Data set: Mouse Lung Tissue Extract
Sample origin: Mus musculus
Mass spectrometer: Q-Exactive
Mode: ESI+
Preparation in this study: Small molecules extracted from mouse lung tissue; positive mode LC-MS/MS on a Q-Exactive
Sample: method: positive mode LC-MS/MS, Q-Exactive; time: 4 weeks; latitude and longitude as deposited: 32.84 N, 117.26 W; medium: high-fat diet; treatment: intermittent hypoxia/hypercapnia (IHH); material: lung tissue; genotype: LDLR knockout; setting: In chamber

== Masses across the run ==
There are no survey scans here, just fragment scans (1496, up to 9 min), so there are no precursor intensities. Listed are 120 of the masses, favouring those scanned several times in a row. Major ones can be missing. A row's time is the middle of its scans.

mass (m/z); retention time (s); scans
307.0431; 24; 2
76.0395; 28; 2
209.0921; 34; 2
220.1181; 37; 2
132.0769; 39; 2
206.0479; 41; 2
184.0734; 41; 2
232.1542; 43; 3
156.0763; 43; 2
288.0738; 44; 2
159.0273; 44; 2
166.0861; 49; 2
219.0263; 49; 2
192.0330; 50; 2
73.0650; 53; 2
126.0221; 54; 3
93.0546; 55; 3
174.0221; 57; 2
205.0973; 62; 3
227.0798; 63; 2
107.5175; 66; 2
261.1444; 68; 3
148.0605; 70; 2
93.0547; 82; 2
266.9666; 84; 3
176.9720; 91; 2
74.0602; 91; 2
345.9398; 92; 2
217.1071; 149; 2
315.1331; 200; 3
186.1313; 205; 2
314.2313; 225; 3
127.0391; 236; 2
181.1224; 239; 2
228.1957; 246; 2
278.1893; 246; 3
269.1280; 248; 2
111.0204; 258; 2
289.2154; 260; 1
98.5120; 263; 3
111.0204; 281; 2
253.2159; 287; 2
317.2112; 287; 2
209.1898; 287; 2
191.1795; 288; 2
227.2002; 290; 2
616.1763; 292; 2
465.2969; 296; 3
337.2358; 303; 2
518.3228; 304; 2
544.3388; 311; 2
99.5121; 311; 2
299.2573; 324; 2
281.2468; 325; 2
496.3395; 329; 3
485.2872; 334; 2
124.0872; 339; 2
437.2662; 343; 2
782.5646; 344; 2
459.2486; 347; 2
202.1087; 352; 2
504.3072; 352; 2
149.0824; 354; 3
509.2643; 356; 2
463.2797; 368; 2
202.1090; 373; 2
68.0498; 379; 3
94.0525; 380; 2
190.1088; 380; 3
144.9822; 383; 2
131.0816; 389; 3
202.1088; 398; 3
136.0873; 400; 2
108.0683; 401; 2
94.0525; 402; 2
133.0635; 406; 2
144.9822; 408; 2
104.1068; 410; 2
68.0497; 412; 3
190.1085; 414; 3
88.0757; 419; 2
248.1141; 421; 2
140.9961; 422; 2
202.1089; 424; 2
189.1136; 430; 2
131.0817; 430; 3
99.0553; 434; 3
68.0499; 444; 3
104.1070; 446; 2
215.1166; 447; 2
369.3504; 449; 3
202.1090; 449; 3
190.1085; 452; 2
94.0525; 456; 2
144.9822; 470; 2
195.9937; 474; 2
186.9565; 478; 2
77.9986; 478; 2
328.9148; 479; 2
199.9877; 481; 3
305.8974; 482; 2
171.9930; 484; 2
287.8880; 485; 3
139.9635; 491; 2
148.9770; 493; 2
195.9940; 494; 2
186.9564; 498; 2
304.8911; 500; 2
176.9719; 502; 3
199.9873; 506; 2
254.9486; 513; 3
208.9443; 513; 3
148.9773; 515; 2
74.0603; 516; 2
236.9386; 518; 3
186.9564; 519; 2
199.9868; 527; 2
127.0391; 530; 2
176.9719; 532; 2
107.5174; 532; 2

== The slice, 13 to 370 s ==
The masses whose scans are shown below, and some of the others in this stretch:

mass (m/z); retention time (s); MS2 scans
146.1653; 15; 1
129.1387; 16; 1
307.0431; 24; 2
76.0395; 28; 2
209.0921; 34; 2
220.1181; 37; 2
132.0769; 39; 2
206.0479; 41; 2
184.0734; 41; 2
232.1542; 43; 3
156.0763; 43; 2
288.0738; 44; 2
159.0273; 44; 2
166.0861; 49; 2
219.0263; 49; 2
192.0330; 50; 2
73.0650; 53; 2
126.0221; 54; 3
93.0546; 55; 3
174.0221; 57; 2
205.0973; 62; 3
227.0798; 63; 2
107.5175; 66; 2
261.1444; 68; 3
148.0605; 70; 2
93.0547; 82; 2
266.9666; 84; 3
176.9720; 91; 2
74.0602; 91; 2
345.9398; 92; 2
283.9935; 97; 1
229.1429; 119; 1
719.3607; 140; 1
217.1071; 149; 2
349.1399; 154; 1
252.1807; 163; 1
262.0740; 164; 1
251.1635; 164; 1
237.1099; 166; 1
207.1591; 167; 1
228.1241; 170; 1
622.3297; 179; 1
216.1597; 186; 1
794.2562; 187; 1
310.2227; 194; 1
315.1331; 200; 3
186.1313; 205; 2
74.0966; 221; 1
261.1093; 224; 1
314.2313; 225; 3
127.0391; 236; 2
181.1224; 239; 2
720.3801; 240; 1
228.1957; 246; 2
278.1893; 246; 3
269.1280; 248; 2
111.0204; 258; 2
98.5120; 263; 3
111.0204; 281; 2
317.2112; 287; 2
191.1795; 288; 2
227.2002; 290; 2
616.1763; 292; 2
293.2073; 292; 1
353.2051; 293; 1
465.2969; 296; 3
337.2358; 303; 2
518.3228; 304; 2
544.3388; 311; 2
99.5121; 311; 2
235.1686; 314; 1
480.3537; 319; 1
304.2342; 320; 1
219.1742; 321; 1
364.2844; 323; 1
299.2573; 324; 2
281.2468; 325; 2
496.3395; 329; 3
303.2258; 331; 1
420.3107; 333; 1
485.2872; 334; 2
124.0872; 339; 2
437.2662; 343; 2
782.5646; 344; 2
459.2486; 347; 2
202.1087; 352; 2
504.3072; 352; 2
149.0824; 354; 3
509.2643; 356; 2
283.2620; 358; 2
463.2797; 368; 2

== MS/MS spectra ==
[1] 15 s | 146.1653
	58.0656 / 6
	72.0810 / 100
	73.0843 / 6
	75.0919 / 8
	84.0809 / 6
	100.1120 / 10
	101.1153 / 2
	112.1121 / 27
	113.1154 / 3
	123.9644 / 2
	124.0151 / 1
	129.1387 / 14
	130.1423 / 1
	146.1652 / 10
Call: Level 2: spermidine | C7H19N3 | [M+H]+ | NCCCNCCCCN.
Peak formulas, by exact mass:
- 58.0656: C3H8N+ loss of C4H12N2
- 72.0810: C4H10N+ loss of C3H10N2
- 75.0919: C3H11N2+ loss of C4H9N
- 129.1387: C7H17N2+ loss of NH3
- 146.1652: C7H20N3+ precursor

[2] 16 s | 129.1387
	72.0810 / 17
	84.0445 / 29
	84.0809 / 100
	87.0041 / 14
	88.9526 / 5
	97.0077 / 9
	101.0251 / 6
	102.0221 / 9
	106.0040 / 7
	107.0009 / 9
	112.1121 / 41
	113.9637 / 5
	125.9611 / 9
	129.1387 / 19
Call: Comes out with scan 1, and the two masses fit one molecule, C7H19N3, as [M+H]+ there and [M+H-NH3]+ here. That would make the ion C7H17N2+.
Peak formulas, by exact mass:
- 72.0810: C4H10N+ loss of C3H7N
- 84.0809: C5H10N+ loss of C2H7N
- 112.1121: C7H14N+ loss of NH3
- 129.1387: C7H17N2+ precursor
Chance of each structure for C7H16N2 [M+H]+:
- 3-pyrrolidin-1-ylpropan-1-amine, NCCCN1CCCC1, p=0.13
- 1,5-diazonane, C1CCNCCCNC1, p=0.05
- none of these, p=0.82

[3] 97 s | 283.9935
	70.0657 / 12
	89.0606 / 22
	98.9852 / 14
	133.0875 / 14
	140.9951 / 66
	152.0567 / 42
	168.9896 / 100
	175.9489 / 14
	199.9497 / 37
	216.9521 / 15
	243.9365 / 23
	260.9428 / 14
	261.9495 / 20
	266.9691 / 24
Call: Best ion formula, uncertain: C3H12NO10P2+. This ion alone may not settle the call. Much of the strong signal is not assigned to this ion.

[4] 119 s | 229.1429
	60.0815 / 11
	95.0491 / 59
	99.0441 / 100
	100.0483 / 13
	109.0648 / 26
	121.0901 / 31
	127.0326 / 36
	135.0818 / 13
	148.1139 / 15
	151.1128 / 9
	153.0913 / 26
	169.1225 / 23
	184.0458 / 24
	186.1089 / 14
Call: Best ion formula, uncertain: C12H21O4+. (p = 0.84).
Peak formulas, by exact mass:
- 95.0491: C6H7O+
- 99.0441: C5H7O2+
- 109.0648: C7H9O+
- 151.1128: C10H15O+ loss of C2H6O3
- 153.0913: C9H13O2+ loss of C3H8O2
- 169.1225: C10H17O2+ loss of C2H4O2

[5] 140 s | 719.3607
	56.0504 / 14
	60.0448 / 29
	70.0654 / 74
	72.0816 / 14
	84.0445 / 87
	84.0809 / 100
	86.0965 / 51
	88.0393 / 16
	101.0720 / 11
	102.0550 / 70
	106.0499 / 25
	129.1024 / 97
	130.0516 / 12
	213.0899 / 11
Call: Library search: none. No formula scored well. Fragments with one fitting formula: 106.0499 C3H8NO3+, 102.0550 C4H8NO2+, 101.0720 C4H9N2O+, 88.0393 C3H6NO2+, 86.0965 C5H12N+, 84.0809 C5H10N+, 84.0445 C4H6NO+, 72.0816 C4H10N+, 70.0654 C4H8N+, 60.0448 C2H6NO+, 56.0504 C3H6N+. Commonly read as 86.0965 (leucine or isoleucine immonium), 84.0809 (lysine or pipecolate immonium), 84.0445 (glutamate or glutamine fragment), though other structures fit.

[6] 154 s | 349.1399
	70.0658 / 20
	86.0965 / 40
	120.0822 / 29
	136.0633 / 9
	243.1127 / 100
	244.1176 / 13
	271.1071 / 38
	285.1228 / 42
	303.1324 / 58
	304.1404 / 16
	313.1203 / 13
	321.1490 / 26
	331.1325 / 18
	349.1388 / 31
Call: Likely formula C17H20N2O6 ([M+H]+, ion C17H21N2O6+). (p = 0.85).
Peak formulas, by exact mass:
- 70.0658: C4H8N+
- 86.0965: C5H12N+
- 243.1127: C14H15N2O2+
- 271.1071: C15H15N2O3+ loss of C2H6O3
- 285.1228: C16H17N2O3+ loss of CH2O2 + H2O
- 303.1324: C16H19N2O4+ loss of CH2O2
- 304.1404: C16H20N2O4+•
- 313.1203: C17H17N2O4+ loss of 2 H2O
- 349.1388: C17H21N2O6+ precursor

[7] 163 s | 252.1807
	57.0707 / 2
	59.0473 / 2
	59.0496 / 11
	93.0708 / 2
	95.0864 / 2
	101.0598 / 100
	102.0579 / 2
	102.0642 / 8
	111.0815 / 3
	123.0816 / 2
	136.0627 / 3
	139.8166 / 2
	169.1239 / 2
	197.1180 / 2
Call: Best ion formula, uncertain: C11H26NO5+. (p = 0.80).
Peak formulas, by exact mass:
- 59.0496: C3H7O+
- 101.0598: C5H9O2+

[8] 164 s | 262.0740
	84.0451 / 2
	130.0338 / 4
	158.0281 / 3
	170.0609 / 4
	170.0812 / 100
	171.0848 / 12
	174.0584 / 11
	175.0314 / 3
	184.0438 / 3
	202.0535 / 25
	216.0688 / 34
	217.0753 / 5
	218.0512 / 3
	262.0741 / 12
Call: Best ion formula, uncertain: C10H16NO5S+. (p = 0.75).
Peak formulas, by exact mass:
- 170.0812: C8H12NO3+ loss of C2H4O2S
- 174.0584: C7H12NO2S+ loss of C3H4O3
- 202.0535: C8H12NO3S+ loss of C2H4O2
- 216.0688: C9H14NO3S+ loss of CH2O2
- 262.0741: C10H16NO5S+ precursor

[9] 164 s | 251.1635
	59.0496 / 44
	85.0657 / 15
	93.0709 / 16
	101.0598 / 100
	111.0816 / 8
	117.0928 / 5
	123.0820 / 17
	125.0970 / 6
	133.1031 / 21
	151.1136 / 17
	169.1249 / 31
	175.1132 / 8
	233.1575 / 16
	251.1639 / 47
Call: Ion formula C15H23O3+; adduct and structure open. A better scan would help confirm this. (p = 0.96).
Peak formulas, by exact mass:
- 59.0496: C3H7O+
- 85.0657: C5H9O+
- 93.0709: C7H9+
- 101.0598: C5H9O2+
- 111.0816: C7H11O+
- 125.0970: C8H13O+
- 251.1639: C15H23O3+ precursor

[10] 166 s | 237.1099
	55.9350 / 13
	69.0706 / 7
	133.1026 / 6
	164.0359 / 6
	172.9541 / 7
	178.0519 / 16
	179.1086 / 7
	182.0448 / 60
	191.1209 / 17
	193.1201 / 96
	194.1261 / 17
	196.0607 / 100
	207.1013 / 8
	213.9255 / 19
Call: Ion formula C11H18NaO4+; adduct and structure open. A better scan would help confirm this. Much of the strong signal is not assigned to this ion.

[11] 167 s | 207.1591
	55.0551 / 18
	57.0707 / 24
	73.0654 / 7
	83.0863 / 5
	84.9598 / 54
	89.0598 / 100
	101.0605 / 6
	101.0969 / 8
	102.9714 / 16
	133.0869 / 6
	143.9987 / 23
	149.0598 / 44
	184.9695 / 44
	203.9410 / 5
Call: Ion formula C10H23O4+; adduct and structure open. A better scan would help confirm this. Much of the strong signal is not assigned to this ion.

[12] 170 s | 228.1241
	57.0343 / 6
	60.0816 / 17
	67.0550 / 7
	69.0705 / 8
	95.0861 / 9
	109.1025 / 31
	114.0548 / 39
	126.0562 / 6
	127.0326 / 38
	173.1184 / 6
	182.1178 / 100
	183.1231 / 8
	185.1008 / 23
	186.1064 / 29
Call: Likely formula C11H17NO4 ([M+H]+, ion C11H18NO4+). (p = 0.91). Likely class: Carboxylic acids and derivatives. A better scan would help confirm this.
Peak formulas, by exact mass:
- 57.0343: C3H5O+
- 60.0816: C3H10N+
- 67.0550: C5H7+
- 69.0705: C5H9+
- 95.0861: C7H11+
- 114.0548: C5H8NO2+
- 173.1184: C9H17O3+ loss of C2HNO
- 182.1178: C10H16NO2+ loss of CH2O2
Chance of each structure for C11H17NO4 [M+H]+:
- 2-(2,6-dioxopiperidin-1-yl)-4-methylpentanoic acid, CC(C)CC(C(=O)O)N1C(=O)CCCC1=O, p=0.13
- 2-(2,6-dioxopiperidin-1-yl)-3-methylpentanoic acid, CCC(C)C(C(=O)O)N1C(=O)CCCC1=O, p=0.12
- 2-(2,6-dioxopiperidin-1-yl)hexanoic acid, CCCCC(C(=O)O)N1C(=O)CCCC1=O, p=0.07
- none of these, p=0.68

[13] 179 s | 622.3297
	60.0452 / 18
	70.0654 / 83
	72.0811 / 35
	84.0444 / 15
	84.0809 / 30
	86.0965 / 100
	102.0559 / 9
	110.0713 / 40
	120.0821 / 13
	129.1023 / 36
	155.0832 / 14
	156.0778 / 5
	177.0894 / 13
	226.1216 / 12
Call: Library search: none. No formula scored well. Fragments with one fitting formula: 102.0559 C4H8NO2+, 86.0965 C5H12N+, 84.0809 C5H10N+, 84.0444 C4H6NO+, 72.0811 C4H10N+, 70.0654 C4H8N+, 60.0452 C2H6NO+. Commonly read as 86.0965 (leucine or isoleucine immonium), 84.0809 (lysine or pipecolate immonium), 84.0444 (glutamate or glutamine fragment), though other structures fit.

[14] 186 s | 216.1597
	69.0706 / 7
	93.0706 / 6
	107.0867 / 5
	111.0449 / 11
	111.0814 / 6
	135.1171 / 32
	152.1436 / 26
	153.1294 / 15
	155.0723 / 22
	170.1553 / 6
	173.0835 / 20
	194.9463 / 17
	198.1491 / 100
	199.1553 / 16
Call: Likely formula C11H21NO3 ([M+H]+, ion C11H22NO3+). (p = 0.84).
Peak formulas, by exact mass:
- 69.0706: C5H9+
- 93.0706: C7H9+
- 111.0449: C6H7O2+
- 111.0814: C7H11O+
- 135.1171: C10H15+
- 152.1436: C10H18N+ loss of CH2O2 + H2O
- 198.1491: C11H20NO2+ loss of H2O

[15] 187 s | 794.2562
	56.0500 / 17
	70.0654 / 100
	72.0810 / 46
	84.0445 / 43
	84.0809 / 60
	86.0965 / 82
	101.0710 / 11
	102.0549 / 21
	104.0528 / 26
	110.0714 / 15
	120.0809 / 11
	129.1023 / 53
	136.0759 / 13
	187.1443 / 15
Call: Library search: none. No formula scored well. Fragments with one fitting formula: 120.0809 C8H10N+, 102.0549 C4H8NO2+, 101.0710 C4H9N2O+, 86.0965 C5H12N+, 84.0809 C5H10N+, 84.0445 C4H6NO+, 72.0810 C4H10N+, 70.0654 C4H8N+, 56.0500 C3H6N+. Commonly read as 86.0965 (leucine or isoleucine immonium), 84.0809 (lysine or pipecolate immonium), 84.0445 (glutamate or glutamine fragment), though other structures fit.

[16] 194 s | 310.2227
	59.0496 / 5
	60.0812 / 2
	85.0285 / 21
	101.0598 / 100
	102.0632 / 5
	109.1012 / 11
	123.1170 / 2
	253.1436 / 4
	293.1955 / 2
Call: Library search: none. Ranked ion formulas (unconfirmed): C14H32NO6+ 0.87. Top candidate: [M+NH4]+ of C14H28O6. If C14H32NO6+: assigned ions: 109.1012 C8H13+, 101.0598 C5H9O2+, 85.0285 C4H5O2+, 59.0496 C3H7O+.

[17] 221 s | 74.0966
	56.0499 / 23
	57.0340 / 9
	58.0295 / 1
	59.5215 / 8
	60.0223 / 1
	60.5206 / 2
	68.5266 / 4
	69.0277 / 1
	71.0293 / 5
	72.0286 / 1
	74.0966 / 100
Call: Best ion formula, uncertain: C4H12N+.

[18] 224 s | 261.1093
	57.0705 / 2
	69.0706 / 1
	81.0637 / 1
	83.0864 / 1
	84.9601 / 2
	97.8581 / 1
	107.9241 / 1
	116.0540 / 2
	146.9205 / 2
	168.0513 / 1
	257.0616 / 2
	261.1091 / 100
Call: Best ion formula, uncertain: C13H18NaO4+. This ion alone may not settle the call.

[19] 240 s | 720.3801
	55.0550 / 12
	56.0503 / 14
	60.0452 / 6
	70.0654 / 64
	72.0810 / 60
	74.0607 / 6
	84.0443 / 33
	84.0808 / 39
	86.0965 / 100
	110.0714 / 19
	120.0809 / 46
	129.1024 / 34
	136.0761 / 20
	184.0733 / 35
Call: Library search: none. No formula scored well. Fragments with one fitting formula: 136.0761 C8H10NO+, 120.0809 C8H10N+, 86.0965 C5H12N+, 84.0808 C5H10N+, 84.0443 C4H6NO+, 74.0607 C3H8NO+, 72.0810 C4H10N+, 70.0654 C4H8N+, 60.0452 C2H6NO+, 56.0503 C3H6N+, 55.0550 C4H7+. Commonly read as 136.0761 (tyrosine immonium), 120.0809 (phenylalanine immonium), 84.0808 (lysine or pipecolate immonium), though other structures fit.

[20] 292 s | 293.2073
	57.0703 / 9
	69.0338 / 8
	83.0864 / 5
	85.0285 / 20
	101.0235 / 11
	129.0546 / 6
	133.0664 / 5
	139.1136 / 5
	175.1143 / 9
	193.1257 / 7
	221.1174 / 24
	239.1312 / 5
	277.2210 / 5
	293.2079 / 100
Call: Best ion formula, uncertain: C16H30NaO3+. This ion alone may not settle the call. (p = 0.60).
Peak formulas, by exact mass:
- 57.0703: C4H9+
- 69.0338: C4H5O+
- 83.0864: C6H11+
- 85.0285: C4H5O2+
- 101.0235: C4H5O3+
- 129.0546: C6H9O3+
- 293.2079: C16H30NaO3+ precursor

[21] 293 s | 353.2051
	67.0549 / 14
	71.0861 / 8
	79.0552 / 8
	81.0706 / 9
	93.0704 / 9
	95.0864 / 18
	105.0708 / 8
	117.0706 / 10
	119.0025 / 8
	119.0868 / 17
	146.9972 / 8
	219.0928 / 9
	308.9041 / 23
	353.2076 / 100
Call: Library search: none. No formula scored well. Fragments with one fitting formula: 117.0706 C9H9+, 105.0708 C8H9+, 95.0864 C7H11+, 93.0704 C7H9+, 81.0706 C6H9+, 79.0552 C6H7+, 71.0861 C5H11+, 67.0549 C5H7+.

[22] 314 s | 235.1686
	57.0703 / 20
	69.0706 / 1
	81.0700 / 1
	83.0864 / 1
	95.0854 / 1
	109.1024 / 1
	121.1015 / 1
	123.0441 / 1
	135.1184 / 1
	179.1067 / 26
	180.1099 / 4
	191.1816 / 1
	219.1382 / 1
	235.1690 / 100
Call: [M+H]+ of C15H22O2, probably 3,5-Ditert-butyl-4-hydroxybenzaldehyde, CC(C)(C)c1cc(C=O)cc(C(C)(C)C)c1O. (p = 0.86).
Peak formulas, by exact mass:
- 57.0703: C4H9+
- 81.0700: C6H9+
- 95.0854: C7H11+
- 121.1015: C9H13+
- 123.0441: C7H7O2+
- 179.1067: C11H15O2+ loss of C4H8
- 219.1382: C14H19O2+ loss of CH4
- 235.1690: C15H23O2+ precursor
Chance of each structure for C15H22O2 [M+H]+:
- 3,5-Ditert-butyl-4-hydroxybenzaldehyde, CC(C)(C)c1cc(C=O)cc(C(C)(C)C)c1O, p=0.86
- 3,5-Di-tert-butylsalicylaldehyde, CC(C)(C)c1cc(C=O)c(O)c(C(C)(C)C)c1, p=0.06
- none of these, p=0.08

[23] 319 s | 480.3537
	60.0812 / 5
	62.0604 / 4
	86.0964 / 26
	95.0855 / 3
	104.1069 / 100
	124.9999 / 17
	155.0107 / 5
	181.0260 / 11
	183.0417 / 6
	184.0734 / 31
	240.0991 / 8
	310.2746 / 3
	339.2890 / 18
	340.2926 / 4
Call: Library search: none. No formula scored well. Fragments with one fitting formula: 104.1069 C5H14NO+, 86.0964 C5H12N+. Commonly read as 104.1069 (choline), though other structures fit.

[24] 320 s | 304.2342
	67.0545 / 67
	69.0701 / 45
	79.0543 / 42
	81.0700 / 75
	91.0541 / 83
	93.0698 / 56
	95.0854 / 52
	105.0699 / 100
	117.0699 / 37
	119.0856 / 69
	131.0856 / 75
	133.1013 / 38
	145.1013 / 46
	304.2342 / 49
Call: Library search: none. No formula scored well. Fragments with one fitting formula: 95.0854 C7H11+, 93.0698 C7H9+, 91.0541 C7H7+, 81.0700 C6H9+, 79.0543 C6H7+, 69.0701 C5H9+, 67.0545 C5H7+. Commonly read as 91.0541 (benzyl or tropylium), though other structures fit.

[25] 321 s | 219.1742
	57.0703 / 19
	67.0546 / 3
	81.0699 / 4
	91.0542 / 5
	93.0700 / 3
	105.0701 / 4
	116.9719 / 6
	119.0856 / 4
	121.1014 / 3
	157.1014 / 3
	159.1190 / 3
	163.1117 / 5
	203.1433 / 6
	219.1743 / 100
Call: Tentatively 3,5-Di-tert-butyl-4-hydroxybenzyl alcohol, CC(C)(C)c1cc(CO)cc(C(C)(C)C)c1O (C15H24O2, [M+H-H2O]+). (p = 0.51).
Peak formulas, by exact mass:
- 57.0703: C4H9+
- 67.0546: C5H7+
- 81.0699: C6H9+
- 91.0542: C7H7+
- 93.0700: C7H9+
- 105.0701: C8H9+
- 119.0856: C9H11+
- 121.1014: C9H13+ loss of C6H10O
- 157.1014: C12H13+
- 163.1117: C11H15O+ loss of C4H8
- 203.1433: C14H19O+ loss of CH4
- 219.1743: C15H23O+ precursor
Chance of each structure:
- 3,5-Di-tert-butyl-4-hydroxybenzyl alcohol, CC(C)(C)c1cc(CO)cc(C(C)(C)C)c1O as [M+H-H2O]+, p=0.51
- C=C1C=C(C(C)(C)C)C(=O)C(C(C)(C)C)=C1 as [M+H]+, p=0.05
- none of these, p=0.44

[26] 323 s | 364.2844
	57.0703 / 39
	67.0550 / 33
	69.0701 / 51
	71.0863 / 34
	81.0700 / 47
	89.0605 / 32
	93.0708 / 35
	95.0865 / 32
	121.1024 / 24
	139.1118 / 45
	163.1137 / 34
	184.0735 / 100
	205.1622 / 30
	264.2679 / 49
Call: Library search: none. No formula scored well. Fragments with one fitting formula: 95.0865 C7H11+, 93.0708 C7H9+, 89.0605 C4H9O2+, 81.0700 C6H9+, 71.0863 C5H11+, 69.0701 C5H9+, 67.0550 C5H7+, 57.0703 C4H9+. Commonly read as 89.0605 (polyethylene glycol unit), though other structures fit.

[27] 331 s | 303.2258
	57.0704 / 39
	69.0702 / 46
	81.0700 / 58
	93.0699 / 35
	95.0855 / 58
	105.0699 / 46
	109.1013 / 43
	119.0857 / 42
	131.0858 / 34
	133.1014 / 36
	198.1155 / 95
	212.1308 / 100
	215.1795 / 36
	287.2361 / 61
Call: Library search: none. No formula scored well. Fragments with one fitting formula: 95.0855 C7H11+, 93.0699 C7H9+, 81.0700 C6H9+, 69.0702 C5H9+, 57.0704 C4H9+.

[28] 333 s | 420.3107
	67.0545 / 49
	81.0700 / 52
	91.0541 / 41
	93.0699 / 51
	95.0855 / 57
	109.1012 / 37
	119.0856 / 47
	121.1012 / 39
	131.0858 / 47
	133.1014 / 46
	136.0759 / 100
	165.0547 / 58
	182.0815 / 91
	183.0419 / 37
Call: Likely formula C25H41NO4 ([M+H]+, ion C25H42NO4+). (p = 0.82).
Peak formulas, by exact mass:
- 67.0545: C5H7+
- 81.0700: C6H9+
- 91.0541: C7H7+
- 93.0699: C7H9+
- 95.0855: C7H11+
- 109.1012: C8H13+
- 119.0856: C9H11+
- 121.1012: C9H13+
- 131.0858: C10H11+
- 133.1014: C10H13+
- 136.0759: C8H10NO+
- 165.0547: C9H9O3+
- 182.0815: C9H12NO3+

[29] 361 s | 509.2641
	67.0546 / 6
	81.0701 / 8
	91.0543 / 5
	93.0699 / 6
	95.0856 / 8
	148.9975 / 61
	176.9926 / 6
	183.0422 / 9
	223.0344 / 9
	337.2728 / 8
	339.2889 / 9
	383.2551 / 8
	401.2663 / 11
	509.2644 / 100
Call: Likely formula C25H43O7P ([M+Na]+, ion C25H43NaO7P+). (p = 0.89).
Peak formulas, by exact mass:
- 67.0546: C5H7+
- 81.0701: C6H9+
- 91.0543: C7H7+
- 93.0699: C7H9+
- 95.0856: C7H11+
- 148.9975: C2H7NaO4P+
- 176.9926: C3H7NaO5P+
- 223.0344: C5H13NaO6P+
- 509.2644: C25H43NaO7P+ precursor
Chance of each structure for C25H43O7P [M+Na]+:
- CCCCCC=CCC=CCC=CCC=CCCCC(=O)OCC(O)COP(=O)(O)OCC (in silico), p=0.16
- none of these, p=0.84

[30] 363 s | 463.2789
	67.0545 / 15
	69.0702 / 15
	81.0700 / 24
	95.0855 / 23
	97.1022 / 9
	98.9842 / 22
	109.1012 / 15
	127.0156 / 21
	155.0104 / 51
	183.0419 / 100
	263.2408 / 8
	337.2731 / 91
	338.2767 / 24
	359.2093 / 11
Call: [M+H]+ of C23H43O7P; a weak lead is CCCCCC=CCC=CCCCCCCCC(=O)OCC(O)COP(=O)(O)OCC or something close to it. (p = 0.52).
Peak formulas, by exact mass:
- 67.0545: C5H7+
- 69.0702: C5H9+
- 81.0700: C6H9+
- 95.0855: C7H11+
- 97.1022: C7H13+
- 98.9842: H4O4P+
- 109.1012: C8H13+
- 127.0156: C2H8O4P+
- 155.0104: C3H8O5P+
- 183.0419: C5H12O5P+
- 337.2731: C21H37O3+
Chance of each structure for C23H43O7P [M+H]+:
- CCCCCC=CCC=CCCCCCCCC(=O)OCC(O)COP(=O)(O)OCC, p=0.41
- CCCCCC=CCC=CCCCCCCCC(=O)OC(CO)COP(=O)(O)OCC (in silico), p=0.05
- none of these, p=0.54

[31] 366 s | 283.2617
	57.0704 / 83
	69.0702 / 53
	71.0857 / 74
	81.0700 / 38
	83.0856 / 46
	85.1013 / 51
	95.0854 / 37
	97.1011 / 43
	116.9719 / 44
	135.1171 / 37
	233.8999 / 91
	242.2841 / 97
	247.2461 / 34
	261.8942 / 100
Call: Best ion formula, uncertain: C18H35O2+.

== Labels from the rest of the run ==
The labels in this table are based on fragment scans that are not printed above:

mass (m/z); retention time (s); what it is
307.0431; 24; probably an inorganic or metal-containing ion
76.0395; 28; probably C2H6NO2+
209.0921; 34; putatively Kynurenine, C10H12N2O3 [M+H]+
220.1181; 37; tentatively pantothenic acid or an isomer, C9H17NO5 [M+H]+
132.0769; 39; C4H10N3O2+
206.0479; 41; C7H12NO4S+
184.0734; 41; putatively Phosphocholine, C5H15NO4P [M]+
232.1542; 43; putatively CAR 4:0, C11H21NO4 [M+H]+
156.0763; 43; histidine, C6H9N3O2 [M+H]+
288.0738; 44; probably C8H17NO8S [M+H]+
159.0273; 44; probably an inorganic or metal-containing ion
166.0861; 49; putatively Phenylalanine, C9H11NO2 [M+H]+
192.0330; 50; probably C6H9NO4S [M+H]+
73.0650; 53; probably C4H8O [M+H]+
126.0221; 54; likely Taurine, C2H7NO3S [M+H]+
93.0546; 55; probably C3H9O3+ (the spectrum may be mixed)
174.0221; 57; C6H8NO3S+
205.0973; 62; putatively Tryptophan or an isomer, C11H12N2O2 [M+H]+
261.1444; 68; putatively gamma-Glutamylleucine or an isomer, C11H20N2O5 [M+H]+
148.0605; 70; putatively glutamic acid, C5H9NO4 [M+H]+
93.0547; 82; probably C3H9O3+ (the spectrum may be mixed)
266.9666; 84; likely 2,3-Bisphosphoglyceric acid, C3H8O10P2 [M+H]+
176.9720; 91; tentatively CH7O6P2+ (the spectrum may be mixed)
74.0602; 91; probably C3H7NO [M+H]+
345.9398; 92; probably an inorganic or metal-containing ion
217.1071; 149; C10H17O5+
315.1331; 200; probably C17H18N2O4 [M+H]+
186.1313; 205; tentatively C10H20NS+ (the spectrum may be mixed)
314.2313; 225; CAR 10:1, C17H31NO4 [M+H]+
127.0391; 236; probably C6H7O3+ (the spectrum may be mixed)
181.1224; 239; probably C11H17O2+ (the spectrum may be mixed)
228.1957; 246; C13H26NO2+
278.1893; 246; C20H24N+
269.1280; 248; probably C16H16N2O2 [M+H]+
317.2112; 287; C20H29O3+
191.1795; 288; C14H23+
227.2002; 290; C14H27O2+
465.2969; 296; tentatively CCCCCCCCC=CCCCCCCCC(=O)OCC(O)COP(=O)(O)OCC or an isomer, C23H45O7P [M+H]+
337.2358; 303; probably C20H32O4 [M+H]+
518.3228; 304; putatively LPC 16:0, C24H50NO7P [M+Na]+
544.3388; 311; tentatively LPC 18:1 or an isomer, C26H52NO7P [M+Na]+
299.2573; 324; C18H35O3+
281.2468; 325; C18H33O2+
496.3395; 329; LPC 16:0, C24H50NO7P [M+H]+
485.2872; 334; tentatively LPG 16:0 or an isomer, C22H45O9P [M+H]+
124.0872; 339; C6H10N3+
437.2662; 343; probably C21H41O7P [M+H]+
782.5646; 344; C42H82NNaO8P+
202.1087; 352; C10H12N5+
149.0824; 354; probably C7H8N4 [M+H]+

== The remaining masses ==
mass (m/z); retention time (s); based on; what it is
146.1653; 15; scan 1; putatively spermidine, C7H19N3 [M+H]+
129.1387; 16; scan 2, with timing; probably [M+H-NH3]+ of the molecule that gives 146.1653 (putatively spermidine)
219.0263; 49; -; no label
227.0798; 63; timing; probably [M+Na]+ of the molecule that gives 205.0973 (putatively Tryptophan or an isomer)
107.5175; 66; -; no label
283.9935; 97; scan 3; tentatively C3H12NO10P2+ (the spectrum may be mixed)
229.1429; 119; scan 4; tentatively C12H21O4+
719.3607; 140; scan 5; no label
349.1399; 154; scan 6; probably C17H20N2O6 [M+H]+
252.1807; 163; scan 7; tentatively C11H26NO5+
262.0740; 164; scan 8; tentatively C10H16NO5S+
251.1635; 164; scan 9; probably C15H23O3+
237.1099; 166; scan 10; probably C11H18NaO4+ (the spectrum may be mixed)
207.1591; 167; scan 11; probably C10H23O4+ (the spectrum may be mixed)
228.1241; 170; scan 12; probably C11H17NO4 [M+H]+
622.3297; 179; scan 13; no label
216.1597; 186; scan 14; probably C11H21NO3 [M+H]+
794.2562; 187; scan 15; no label
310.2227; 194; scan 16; no label
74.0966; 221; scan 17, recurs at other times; tentatively C4H12N+ (perhaps background, or a peak's tail)
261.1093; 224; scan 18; tentatively C13H18NaO4+
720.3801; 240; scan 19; no label
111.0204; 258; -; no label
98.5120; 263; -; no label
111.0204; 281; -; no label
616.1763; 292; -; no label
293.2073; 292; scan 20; tentatively C16H30NaO3+
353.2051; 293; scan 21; no label
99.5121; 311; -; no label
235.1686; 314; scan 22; likely 3,5-Ditert-butyl-4-hydroxybenzaldehyde, C15H22O2 [M+H]+, usually a lab contaminant
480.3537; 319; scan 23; no label
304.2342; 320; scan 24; no label
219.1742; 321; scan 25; tentatively 3,5-Di-tert-butyl-4-hydroxybenzyl alcohol, C15H24O2 [M+H-H2O]+, usually a lab contaminant
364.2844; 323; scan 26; no label
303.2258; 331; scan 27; no label
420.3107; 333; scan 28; probably C25H41NO4 [M+H]+
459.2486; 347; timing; probably [M+Na]+ of the molecule that gives 437.2662 (C21H41O7P)
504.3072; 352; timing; probably [M+NH4]+ of the molecule that gives 509.2643 (C25H43O7P)
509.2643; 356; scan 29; probably C25H43O7P [M+Na]+
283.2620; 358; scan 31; tentatively C18H35O2+
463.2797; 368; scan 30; tentatively CCCCCC=CCC=CCCCCCCCC(=O)OCC(O)COP(=O)(O)OCC or an isomer, C23H43O7P [M+H]+

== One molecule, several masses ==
- At 15 s, 2 masses probably come from one molecule, putatively spermidine (C7H19N3): 146.1653 [M+H]+ and 129.1387 [M+H-NH3]+.
- At 62 s, 2 masses probably come from one molecule, putatively Tryptophan or an isomer (C11H12N2O2): 205.0973 [M+H]+ and 227.0798 [M+Na]+.
- At 343 s, 2 masses probably come from one molecule, C21H41O7P: 437.2662 [M+H]+ and 459.2486 [M+Na]+.
- At 356 s, 2 masses probably come from one molecule, C25H43O7P: 509.2643 [M+Na]+ and 504.3072 [M+NH4]+.